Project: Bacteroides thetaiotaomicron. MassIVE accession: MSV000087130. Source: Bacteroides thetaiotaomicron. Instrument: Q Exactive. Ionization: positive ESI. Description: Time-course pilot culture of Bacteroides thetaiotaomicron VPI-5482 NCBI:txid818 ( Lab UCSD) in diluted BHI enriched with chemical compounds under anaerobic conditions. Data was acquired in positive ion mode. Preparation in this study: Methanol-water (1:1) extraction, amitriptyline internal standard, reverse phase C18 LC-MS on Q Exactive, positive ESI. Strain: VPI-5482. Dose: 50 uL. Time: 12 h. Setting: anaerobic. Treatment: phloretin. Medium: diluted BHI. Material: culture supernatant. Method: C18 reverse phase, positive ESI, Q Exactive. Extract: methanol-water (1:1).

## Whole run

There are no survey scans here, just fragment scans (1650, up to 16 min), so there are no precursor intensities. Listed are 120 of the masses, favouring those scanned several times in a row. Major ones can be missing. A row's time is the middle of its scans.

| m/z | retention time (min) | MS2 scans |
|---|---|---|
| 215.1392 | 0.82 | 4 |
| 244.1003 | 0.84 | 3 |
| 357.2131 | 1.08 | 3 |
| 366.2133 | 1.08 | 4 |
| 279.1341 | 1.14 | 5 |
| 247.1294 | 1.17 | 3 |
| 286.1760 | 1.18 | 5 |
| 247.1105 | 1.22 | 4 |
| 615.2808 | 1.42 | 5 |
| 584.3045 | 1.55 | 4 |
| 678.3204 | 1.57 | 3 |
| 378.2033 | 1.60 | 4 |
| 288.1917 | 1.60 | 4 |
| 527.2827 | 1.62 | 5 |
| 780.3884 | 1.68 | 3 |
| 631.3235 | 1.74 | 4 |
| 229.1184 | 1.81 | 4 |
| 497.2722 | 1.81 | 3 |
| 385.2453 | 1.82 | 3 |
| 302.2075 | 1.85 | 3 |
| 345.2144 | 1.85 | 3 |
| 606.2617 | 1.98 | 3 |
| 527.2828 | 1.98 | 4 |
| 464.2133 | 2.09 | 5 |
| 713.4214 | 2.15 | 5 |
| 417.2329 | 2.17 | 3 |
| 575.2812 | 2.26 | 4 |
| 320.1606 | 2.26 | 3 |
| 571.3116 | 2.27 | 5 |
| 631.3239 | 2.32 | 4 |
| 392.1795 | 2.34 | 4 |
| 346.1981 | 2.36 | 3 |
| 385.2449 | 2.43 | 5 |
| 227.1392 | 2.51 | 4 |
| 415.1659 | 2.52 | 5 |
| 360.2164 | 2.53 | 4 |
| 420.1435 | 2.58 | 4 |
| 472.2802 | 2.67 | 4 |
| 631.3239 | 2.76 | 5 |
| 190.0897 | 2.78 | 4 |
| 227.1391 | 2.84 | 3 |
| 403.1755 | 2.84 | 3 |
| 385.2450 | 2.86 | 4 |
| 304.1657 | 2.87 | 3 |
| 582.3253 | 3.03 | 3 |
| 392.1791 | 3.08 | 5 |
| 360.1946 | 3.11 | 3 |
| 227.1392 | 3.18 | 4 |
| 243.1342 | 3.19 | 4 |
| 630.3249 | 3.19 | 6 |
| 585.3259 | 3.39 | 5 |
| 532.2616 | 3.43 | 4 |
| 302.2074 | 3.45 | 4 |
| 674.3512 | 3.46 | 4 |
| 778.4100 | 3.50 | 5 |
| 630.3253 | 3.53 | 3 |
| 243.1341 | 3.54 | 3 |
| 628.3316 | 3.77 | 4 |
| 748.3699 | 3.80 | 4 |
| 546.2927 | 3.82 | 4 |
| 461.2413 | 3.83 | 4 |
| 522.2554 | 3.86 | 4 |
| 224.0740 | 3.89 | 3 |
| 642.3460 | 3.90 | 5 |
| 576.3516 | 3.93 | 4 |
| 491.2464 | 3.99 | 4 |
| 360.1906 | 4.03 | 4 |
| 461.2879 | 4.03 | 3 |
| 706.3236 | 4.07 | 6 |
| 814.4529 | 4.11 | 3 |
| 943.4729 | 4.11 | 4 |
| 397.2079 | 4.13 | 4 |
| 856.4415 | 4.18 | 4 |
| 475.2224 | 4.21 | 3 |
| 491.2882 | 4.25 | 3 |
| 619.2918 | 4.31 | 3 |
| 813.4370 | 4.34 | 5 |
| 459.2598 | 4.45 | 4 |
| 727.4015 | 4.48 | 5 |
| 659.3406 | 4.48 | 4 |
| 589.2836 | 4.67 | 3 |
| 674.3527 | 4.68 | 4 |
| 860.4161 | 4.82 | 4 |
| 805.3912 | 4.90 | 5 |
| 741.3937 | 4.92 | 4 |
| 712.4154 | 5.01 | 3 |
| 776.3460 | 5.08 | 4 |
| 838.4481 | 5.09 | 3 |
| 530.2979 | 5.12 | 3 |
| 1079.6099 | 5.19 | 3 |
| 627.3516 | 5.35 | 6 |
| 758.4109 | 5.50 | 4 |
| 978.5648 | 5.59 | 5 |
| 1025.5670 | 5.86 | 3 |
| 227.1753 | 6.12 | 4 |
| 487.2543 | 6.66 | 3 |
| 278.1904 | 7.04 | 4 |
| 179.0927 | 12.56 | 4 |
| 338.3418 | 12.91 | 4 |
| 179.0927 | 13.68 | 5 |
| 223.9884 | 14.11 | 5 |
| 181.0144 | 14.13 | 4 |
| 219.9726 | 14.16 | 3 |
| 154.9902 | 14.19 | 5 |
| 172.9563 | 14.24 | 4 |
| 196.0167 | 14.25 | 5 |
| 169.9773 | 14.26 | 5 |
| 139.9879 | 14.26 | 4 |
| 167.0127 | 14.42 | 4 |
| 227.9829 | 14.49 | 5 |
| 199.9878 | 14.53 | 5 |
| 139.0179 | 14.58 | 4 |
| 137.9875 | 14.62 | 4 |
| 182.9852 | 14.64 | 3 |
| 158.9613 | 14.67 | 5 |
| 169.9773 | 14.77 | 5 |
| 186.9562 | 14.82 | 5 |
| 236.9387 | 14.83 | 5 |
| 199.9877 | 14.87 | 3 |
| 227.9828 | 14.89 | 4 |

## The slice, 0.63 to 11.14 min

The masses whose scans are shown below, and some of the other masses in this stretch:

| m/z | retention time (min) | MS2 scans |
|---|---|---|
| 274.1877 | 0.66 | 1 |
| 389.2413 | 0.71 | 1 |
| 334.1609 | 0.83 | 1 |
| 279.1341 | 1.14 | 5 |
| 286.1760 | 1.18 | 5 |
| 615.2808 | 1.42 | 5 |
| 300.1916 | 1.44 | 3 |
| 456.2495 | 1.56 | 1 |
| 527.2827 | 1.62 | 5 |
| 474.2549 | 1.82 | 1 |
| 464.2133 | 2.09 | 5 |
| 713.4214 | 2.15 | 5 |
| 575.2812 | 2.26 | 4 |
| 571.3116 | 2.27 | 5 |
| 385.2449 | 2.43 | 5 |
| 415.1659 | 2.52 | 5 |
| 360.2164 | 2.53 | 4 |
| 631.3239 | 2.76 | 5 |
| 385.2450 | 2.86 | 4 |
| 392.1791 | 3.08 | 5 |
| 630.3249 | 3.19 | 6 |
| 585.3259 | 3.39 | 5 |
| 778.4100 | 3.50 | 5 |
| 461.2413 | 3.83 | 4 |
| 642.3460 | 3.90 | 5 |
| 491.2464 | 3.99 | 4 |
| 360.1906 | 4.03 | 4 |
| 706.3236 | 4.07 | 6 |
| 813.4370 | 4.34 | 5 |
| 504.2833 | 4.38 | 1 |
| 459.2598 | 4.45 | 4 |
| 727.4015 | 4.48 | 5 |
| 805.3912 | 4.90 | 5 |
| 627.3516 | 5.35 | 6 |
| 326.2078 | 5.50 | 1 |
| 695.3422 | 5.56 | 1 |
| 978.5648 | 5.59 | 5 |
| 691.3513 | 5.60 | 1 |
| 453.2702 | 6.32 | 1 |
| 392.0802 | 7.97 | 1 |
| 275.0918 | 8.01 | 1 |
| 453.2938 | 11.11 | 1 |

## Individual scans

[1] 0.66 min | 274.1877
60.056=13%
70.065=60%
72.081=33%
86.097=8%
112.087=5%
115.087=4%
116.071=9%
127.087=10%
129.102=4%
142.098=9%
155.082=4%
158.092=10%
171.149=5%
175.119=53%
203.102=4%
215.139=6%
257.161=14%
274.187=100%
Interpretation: Likely formula C11H23N5O3 ([M+H]+, ion C11H24N5O3+). (p = 0.95).
Chance of each structure for C11H23N5O3 [M+H]+:
  0.06 Arg-Val, CC(C)C(NC(=O)C(N)CCCNC(=N)N)C(=O)O
  0.04 Valylarginine, CC(C)C(N)C(=O)NC(CCCNC(=N)N)C(=O)O
  0.90 other
Annotated peaks:
  274.187 C11H24N5O3+ precursor
  257.161 C11H21N4O3+ (NH3 lost)
  215.139 C10H19N2O3+ (CH5N3 lost)
  175.119 C6H15N4O2+ (C5H9NO lost)
  171.149 C9H19N2O+ (C2H5N3O2 lost)
  158.092 C6H12N3O2+ (C5H12N2O lost)
  155.082 C7H11N2O2+ (C4H13N3O lost)
  142.098 C6H12N3O+ (C5H12N2O2 lost)
  129.102 C6H13N2O+ (C5H11N3O2 lost)
  127.087 C6H11N2O+ (C5H13N3O2 lost)
  116.071 C5H10NO2+ (C6H14N4O lost)
  115.087 C5H11N2O+ (C6H13N3O2 lost)
  112.087 C5H10N3+ (C6H14N2O3 lost)
  86.097 C5H12N+ (C6H12N4O3 lost)
  72.081 C4H10N+
  70.065 C4H8N+

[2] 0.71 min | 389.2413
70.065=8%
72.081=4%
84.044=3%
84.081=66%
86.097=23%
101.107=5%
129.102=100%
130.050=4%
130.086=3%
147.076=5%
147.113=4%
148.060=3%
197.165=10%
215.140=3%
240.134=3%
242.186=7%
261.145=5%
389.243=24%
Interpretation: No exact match. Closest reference: H-Lys-Leu-OH, CC(C)CC(NC(=O)C(N)CCCCN)C(=O)O ([M+H]+ 260.1969), shifted by +129.0426 (+C5H7NO3). (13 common, 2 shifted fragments) That gives C17H32N4O6 ([M+H]+). The scaffold is a hypothesis.
Annotated peaks:
  389.243 C17H33N4O6+ precursor
  261.145 C11H21N2O5+ (C6H12N2O lost)
  242.186 C12H24N3O2+ (C5H9NO4 lost)
  215.140 C10H19N2O3+ (C7H14N2O3 lost)
  197.165 C11H21N2O+ (C6H12N2O5 lost)
  147.113 C6H15N2O2+
  147.076 C5H11N2O3+
  130.086 C6H12NO2+
  130.050 C5H8NO3+
  129.102 C6H13N2O+
  101.107 C5H13N2+
  86.097 C5H12N+
  84.081 C5H10N+
  84.044 C4H6NO+

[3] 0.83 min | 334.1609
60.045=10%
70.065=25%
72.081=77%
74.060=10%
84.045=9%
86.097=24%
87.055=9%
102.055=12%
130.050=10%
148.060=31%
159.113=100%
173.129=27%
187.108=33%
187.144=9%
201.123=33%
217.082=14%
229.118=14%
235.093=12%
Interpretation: Likely formula C13H23N3O7 ([M+H]+, ion C13H24N3O7+). (p = 1.00).
Chance of each structure for C13H23N3O7 [M+H]+:
  0.44 Val-Ser-Glu, CC(C)C(N)C(=O)NC(CO)C(=O)NC(CCC(=O)O)C(=O)O
  0.56 other
Annotated peaks:
  235.093 C8H15N2O6+ (C5H9NO lost)
  229.118 C10H17N2O4+ (C3H7NO3 lost)
  217.082 C8H13N2O5+ (C5H11NO2 lost)
  201.123 C9H17N2O3+ (C4H7NO4 lost)
  187.144 C9H19N2O2+ (C4H5NO5 lost)
  187.108 C8H15N2O3+ (C5H9NO4 lost)
  173.129 C8H17N2O2+ (C5H7NO5 lost)
  159.113 C7H15N2O2+ (C6H9NO5 lost)
  148.060 C5H10NO4+ (C8H14N2O3 lost)
  130.050 C5H8NO3+
  102.055 C4H8NO2+
  87.055 C3H7N2O+
  86.097 C5H12N+
  84.045 C4H6NO+
  74.060 C3H8NO+
  72.081 C4H10N+
  70.065 C4H8N+
  60.045 C2H6NO+

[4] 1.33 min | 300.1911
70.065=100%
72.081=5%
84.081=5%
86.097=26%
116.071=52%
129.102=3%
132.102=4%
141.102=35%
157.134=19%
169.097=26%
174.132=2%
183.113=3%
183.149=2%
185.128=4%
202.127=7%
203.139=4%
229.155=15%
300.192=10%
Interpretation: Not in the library, but it fragments like diprotin A (CCC(C)C(N)C(=O)N1CCCC1C(=O)NC(C(=O)O)C(C)CC) offset by -42.0470 = -C3H6. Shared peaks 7, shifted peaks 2. Formula C14H25N3O4, [M+H]+. Treat the relationship as a lead only.
Annotated peaks:
  300.192 C14H26N3O4+ precursor
  229.155 C11H21N2O3+ (C3H5NO lost)
  183.149 C10H19N2O+ (C4H7NO3 lost)
  169.097 C8H13N2O2+ (C6H13NO2 lost)
  141.102 C7H13N2O+ (C7H13NO3 lost)
  132.102 C6H14NO2+ (C8H12N2O2 lost)
  129.102 C6H13N2O+ (C8H13NO3 lost)
  116.071 C5H10NO2+ (C9H16N2O2 lost)
  86.097 C5H12N+
  84.081 C5H10N+
  72.081 C4H10N+
  70.065 C4H8N+

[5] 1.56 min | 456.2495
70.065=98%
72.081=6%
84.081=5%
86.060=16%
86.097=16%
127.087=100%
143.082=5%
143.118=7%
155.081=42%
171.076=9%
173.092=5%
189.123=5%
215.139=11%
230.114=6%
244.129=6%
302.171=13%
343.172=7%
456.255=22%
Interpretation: Formula only (level 4): C25H33N3O5, [M+H]+.
Annotated peaks:
  456.255 C25H34N3O5+ precursor
  302.171 C13H24N3O5+ (C12H10 lost)
  244.129 C10H18N3O4+
  230.114 C9H16N3O4+
  215.139 C10H19N2O3+
  189.123 C8H17N2O3+
  173.092 C7H13N2O3+
  171.076 C7H11N2O3+
  155.081 C7H11N2O2+
  143.118 C7H15N2O+
  143.082 C6H11N2O2+
  127.087 C6H11N2O+
  86.097 C5H12N+
  86.060 C4H8NO+
  84.081 C5H10N+
  72.081 C4H10N+
  70.065 C4H8N+

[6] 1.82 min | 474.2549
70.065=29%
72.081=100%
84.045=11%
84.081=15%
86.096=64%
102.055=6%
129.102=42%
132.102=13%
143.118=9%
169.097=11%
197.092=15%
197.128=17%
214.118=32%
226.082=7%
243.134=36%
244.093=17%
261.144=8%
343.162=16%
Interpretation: Likely formula C20H35N5O8 ([M+H]+, ion C20H36N5O8+). (p = 0.98).
Annotated peaks:
  343.162 C14H23N4O6+ (C6H13NO2 lost)
  261.144 C11H21N2O5+
  244.093 C9H14N3O5+
  243.134 C11H19N2O4+
  226.082 C9H12N3O4+
  214.118 C9H16N3O3+
  197.128 C10H17N2O2+
  197.092 C9H13N2O3+
  169.097 C8H13N2O2+
  143.118 C7H15N2O+
  132.102 C6H14NO2+
  129.102 C6H13N2O+
  102.055 C4H8NO2+
  86.096 C5H12N+
  84.081 C5H10N+
  84.045 C4H6NO+
  72.081 C4H10N+
  70.065 C4H8N+

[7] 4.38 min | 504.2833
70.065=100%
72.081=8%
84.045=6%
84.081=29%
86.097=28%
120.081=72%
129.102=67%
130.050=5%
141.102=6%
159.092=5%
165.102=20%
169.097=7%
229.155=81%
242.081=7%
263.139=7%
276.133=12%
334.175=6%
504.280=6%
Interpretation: Likely formula C25H37N5O6 ([M+H]+, ion C25H38N5O6+). (p = 0.94).
Annotated peaks:
  504.280 C25H38N5O6+ precursor
  334.175 C17H24N3O4+ (C8H14N2O2 lost)
  263.139 C14H19N2O3+
  242.081 C14H12NO3+
  229.155 C11H21N2O3+
  169.097 C8H13N2O2+
  165.102 C9H13N2O+
  159.092 C10H11N2+
  141.102 C7H13N2O+
  130.050 C5H8NO3+
  129.102 C6H13N2O+
  120.081 C8H10N+
  86.097 C5H12N+
  84.081 C5H10N+
  84.045 C4H6NO+
  72.081 C4H10N+
  70.065 C4H8N+

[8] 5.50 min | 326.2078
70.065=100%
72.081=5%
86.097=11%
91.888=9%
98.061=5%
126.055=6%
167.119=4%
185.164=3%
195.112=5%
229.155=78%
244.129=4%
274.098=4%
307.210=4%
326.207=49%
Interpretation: The ion is C16H28N3O4+. (p = 1.00). Class: Polypeptides.
Annotated peaks:
  326.207 C16H28N3O4+ precursor
  244.129 C10H18N3O4+ (C6H10 lost)
  229.155 C11H21N2O3+ (C5H7NO lost)
  195.112 C10H15N2O2+ (C6H13NO2 lost)
  167.119 C9H15N2O+ (C7H13NO3 lost)
  126.055 C6H8NO2+
  98.061 C5H8NO+
  86.097 C5H12N+
  72.081 C4H10N+
  70.065 C4H8N+

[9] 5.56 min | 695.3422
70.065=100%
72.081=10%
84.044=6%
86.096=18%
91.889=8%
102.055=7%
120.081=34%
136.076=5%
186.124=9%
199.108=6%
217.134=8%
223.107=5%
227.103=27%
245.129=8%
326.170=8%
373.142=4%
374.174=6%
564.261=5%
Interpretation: Likely formula C35H46N6O9 ([M+H]+, ion C35H47N6O9+). (p = 0.96). Class: Polypeptides.
Chance of each structure for C35H46N6O9 [M+H]+:
  0.20 CC(C)C(NC(=O)C(CCC(=O)O)NC(=O)C1CCCN1C(=O)C(N)Cc1ccccc1)C(=O)NC(Cc1ccccc1)C(=O)NCC(=O)O (in silico)
  0.80 other
Annotated peaks:
  374.174 C24H24NO3+
  373.142 C20H17N6O2+
  326.170 C15H24N3O5+
  245.129 C14H17N2O2+
  227.103 C10H15N2O4+
  223.107 C11H15N2O3+
  217.134 C13H17N2O+
  199.108 C9H15N2O3+
  186.124 C8H16N3O2+
  136.076 C8H10NO+
  120.081 C8H10N+
  102.055 C4H8NO2+
  86.096 C5H12N+
  84.044 C4H6NO+
  72.081 C4H10N+
  70.065 C4H8N+

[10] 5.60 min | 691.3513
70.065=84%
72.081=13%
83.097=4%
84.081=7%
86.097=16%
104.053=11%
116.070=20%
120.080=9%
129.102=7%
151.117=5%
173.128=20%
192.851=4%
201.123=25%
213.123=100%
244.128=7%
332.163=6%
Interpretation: The ion is C33H51N6O8S+. (p = 0.98). Class: Polypeptides.
Annotated peaks:
  332.163 C14H26N3O4S+
  213.123 C10H17N2O3+
  201.123 C9H17N2O3+
  173.128 C8H17N2O2+
  129.102 C6H13N2O+
  120.080 C8H10N+
  116.070 C5H10NO2+
  104.053 C4H10NS+
  86.097 C5H12N+
  84.081 C5H10N+
  72.081 C4H10N+
  70.065 C4H8N+

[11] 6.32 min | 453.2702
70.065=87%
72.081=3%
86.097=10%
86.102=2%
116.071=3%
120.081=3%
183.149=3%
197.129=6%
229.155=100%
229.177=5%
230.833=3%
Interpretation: The ion is C22H37N4O6+. (p = 1.00).
Annotated peaks:
  229.155 C11H21N2O3+
  197.129 C10H17N2O2+
  86.097 C5H12N+
  70.065 C4H8N+

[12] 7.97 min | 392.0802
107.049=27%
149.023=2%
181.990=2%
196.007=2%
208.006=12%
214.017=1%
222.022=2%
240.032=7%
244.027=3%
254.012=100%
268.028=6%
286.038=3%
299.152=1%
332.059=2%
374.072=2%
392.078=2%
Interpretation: Tentative composition C18H18NO7S+. (p = 0.52).
Annotated peaks:
  392.078 C18H18NO7S+ precursor
  268.028 C11H10NO5S+ (C7H8O2 lost)
  254.012 C10H8NO5S+ (C8H10O2 lost)
  240.032 C10H10NO4S+ (C8H8O3 lost)
  208.006 C9H6NO3S+ (C9H12O4 lost)
  107.049 C7H7O+

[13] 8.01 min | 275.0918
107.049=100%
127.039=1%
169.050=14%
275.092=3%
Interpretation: phloretin, O=C(CCc1ccc(O)cc1)c1c(O)cc(O)cc1O; C15H14O5, [M+H]+. No standard was run. (p = 0.93). Class: Linear 1,3-diarylpropanoids.
Chance of each structure for C15H14O5 [M+H]+:
  0.93 phloretin, O=C(CCc1ccc(O)cc1)c1c(O)cc(O)cc1O
  0.07 other
Annotated peaks:
  275.092 C15H15O5+ precursor
  169.050 C8H9O4+ (piece *CC(=O)c1c(O)cc(O)cc1O)
  107.049 C7H7O+ hydroxybenzyl

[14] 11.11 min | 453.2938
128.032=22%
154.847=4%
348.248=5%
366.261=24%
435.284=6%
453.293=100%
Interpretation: Likely formula C22H42N2O6 ([M+Na]+, ion C22H42N2NaO6+). (p = 0.99). Class: Carboxylic acids and derivatives.
Chance of each structure for C22H42N2O6 [M+Na]+:
  0.44 N-3-hydroxy-13-methyl-hexadecanoyl glycyl-serine, CC(C)CCCCCCCCCCCC(O)CC(=O)NCC(=O)NC(CO)C(=O)O
  0.05 CCCCCCCCCCCCCCC(O)CC(=O)NCC(=O)NC(CO)C(=O)O (in silico)
  0.51 other
Annotated peaks:
  453.293 C22H42N2NaO6+ precursor
  435.284 C22H40N2NaO5+ (H2O lost)
  366.261 C19H37NNaO4+ (C3H5NO2 lost)
  128.032 C3H7NNaO3+

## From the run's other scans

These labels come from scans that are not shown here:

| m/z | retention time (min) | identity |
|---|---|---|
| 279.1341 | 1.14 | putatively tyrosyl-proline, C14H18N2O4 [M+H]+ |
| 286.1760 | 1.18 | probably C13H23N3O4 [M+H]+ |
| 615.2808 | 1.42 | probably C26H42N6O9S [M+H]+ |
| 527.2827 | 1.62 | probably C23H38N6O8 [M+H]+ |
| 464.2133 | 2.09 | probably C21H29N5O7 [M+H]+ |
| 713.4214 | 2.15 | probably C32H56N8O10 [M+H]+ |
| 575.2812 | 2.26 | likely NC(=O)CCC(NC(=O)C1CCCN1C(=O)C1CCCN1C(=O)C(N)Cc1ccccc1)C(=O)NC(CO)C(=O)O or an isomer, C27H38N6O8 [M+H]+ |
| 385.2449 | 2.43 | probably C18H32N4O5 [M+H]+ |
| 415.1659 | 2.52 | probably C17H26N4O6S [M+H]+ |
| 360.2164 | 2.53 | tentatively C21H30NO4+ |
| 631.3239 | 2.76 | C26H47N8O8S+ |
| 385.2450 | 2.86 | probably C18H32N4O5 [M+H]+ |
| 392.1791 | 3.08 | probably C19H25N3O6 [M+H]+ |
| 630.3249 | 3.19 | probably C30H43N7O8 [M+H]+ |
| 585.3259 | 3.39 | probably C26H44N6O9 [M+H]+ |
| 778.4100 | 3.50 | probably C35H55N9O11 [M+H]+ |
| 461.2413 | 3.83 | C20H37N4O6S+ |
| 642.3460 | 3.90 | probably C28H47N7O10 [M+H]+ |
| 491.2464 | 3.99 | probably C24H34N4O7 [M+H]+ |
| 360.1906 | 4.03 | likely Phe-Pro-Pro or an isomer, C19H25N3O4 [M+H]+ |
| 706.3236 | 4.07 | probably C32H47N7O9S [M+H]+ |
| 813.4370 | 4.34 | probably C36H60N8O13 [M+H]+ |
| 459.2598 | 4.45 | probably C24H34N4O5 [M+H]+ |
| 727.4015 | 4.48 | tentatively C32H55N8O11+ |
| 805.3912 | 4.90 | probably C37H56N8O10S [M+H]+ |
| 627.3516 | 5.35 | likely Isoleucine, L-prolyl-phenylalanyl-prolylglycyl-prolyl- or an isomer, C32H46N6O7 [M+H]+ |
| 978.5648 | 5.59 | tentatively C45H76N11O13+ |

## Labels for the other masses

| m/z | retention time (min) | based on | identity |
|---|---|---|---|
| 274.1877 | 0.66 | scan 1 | probably C11H23N5O3 [M+H]+ |
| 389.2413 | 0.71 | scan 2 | probably C17H32N4O6 [M+H]+ |
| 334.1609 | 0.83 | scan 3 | probably C13H23N3O7 [M+H]+ |
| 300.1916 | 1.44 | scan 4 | probably C14H25N3O4 [M+H]+ |
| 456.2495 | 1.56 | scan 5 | probably C25H33N3O5 [M+H]+ |
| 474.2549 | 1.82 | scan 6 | probably C20H35N5O8 [M+H]+ |
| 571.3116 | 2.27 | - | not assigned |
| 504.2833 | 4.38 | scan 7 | probably C25H37N5O6 [M+H]+ |
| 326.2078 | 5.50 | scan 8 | C16H28N3O4+ |
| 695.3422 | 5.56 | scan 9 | probably C35H46N6O9 [M+H]+ |
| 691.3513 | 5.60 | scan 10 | C33H51N6O8S+ |
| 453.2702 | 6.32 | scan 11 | C22H37N4O6+ |
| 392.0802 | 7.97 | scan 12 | tentatively C18H18NO7S+ |
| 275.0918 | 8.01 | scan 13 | phloretin, C15H14O5 [M+H]+ |
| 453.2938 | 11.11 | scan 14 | probably C22H42N2O6 [M+Na]+ |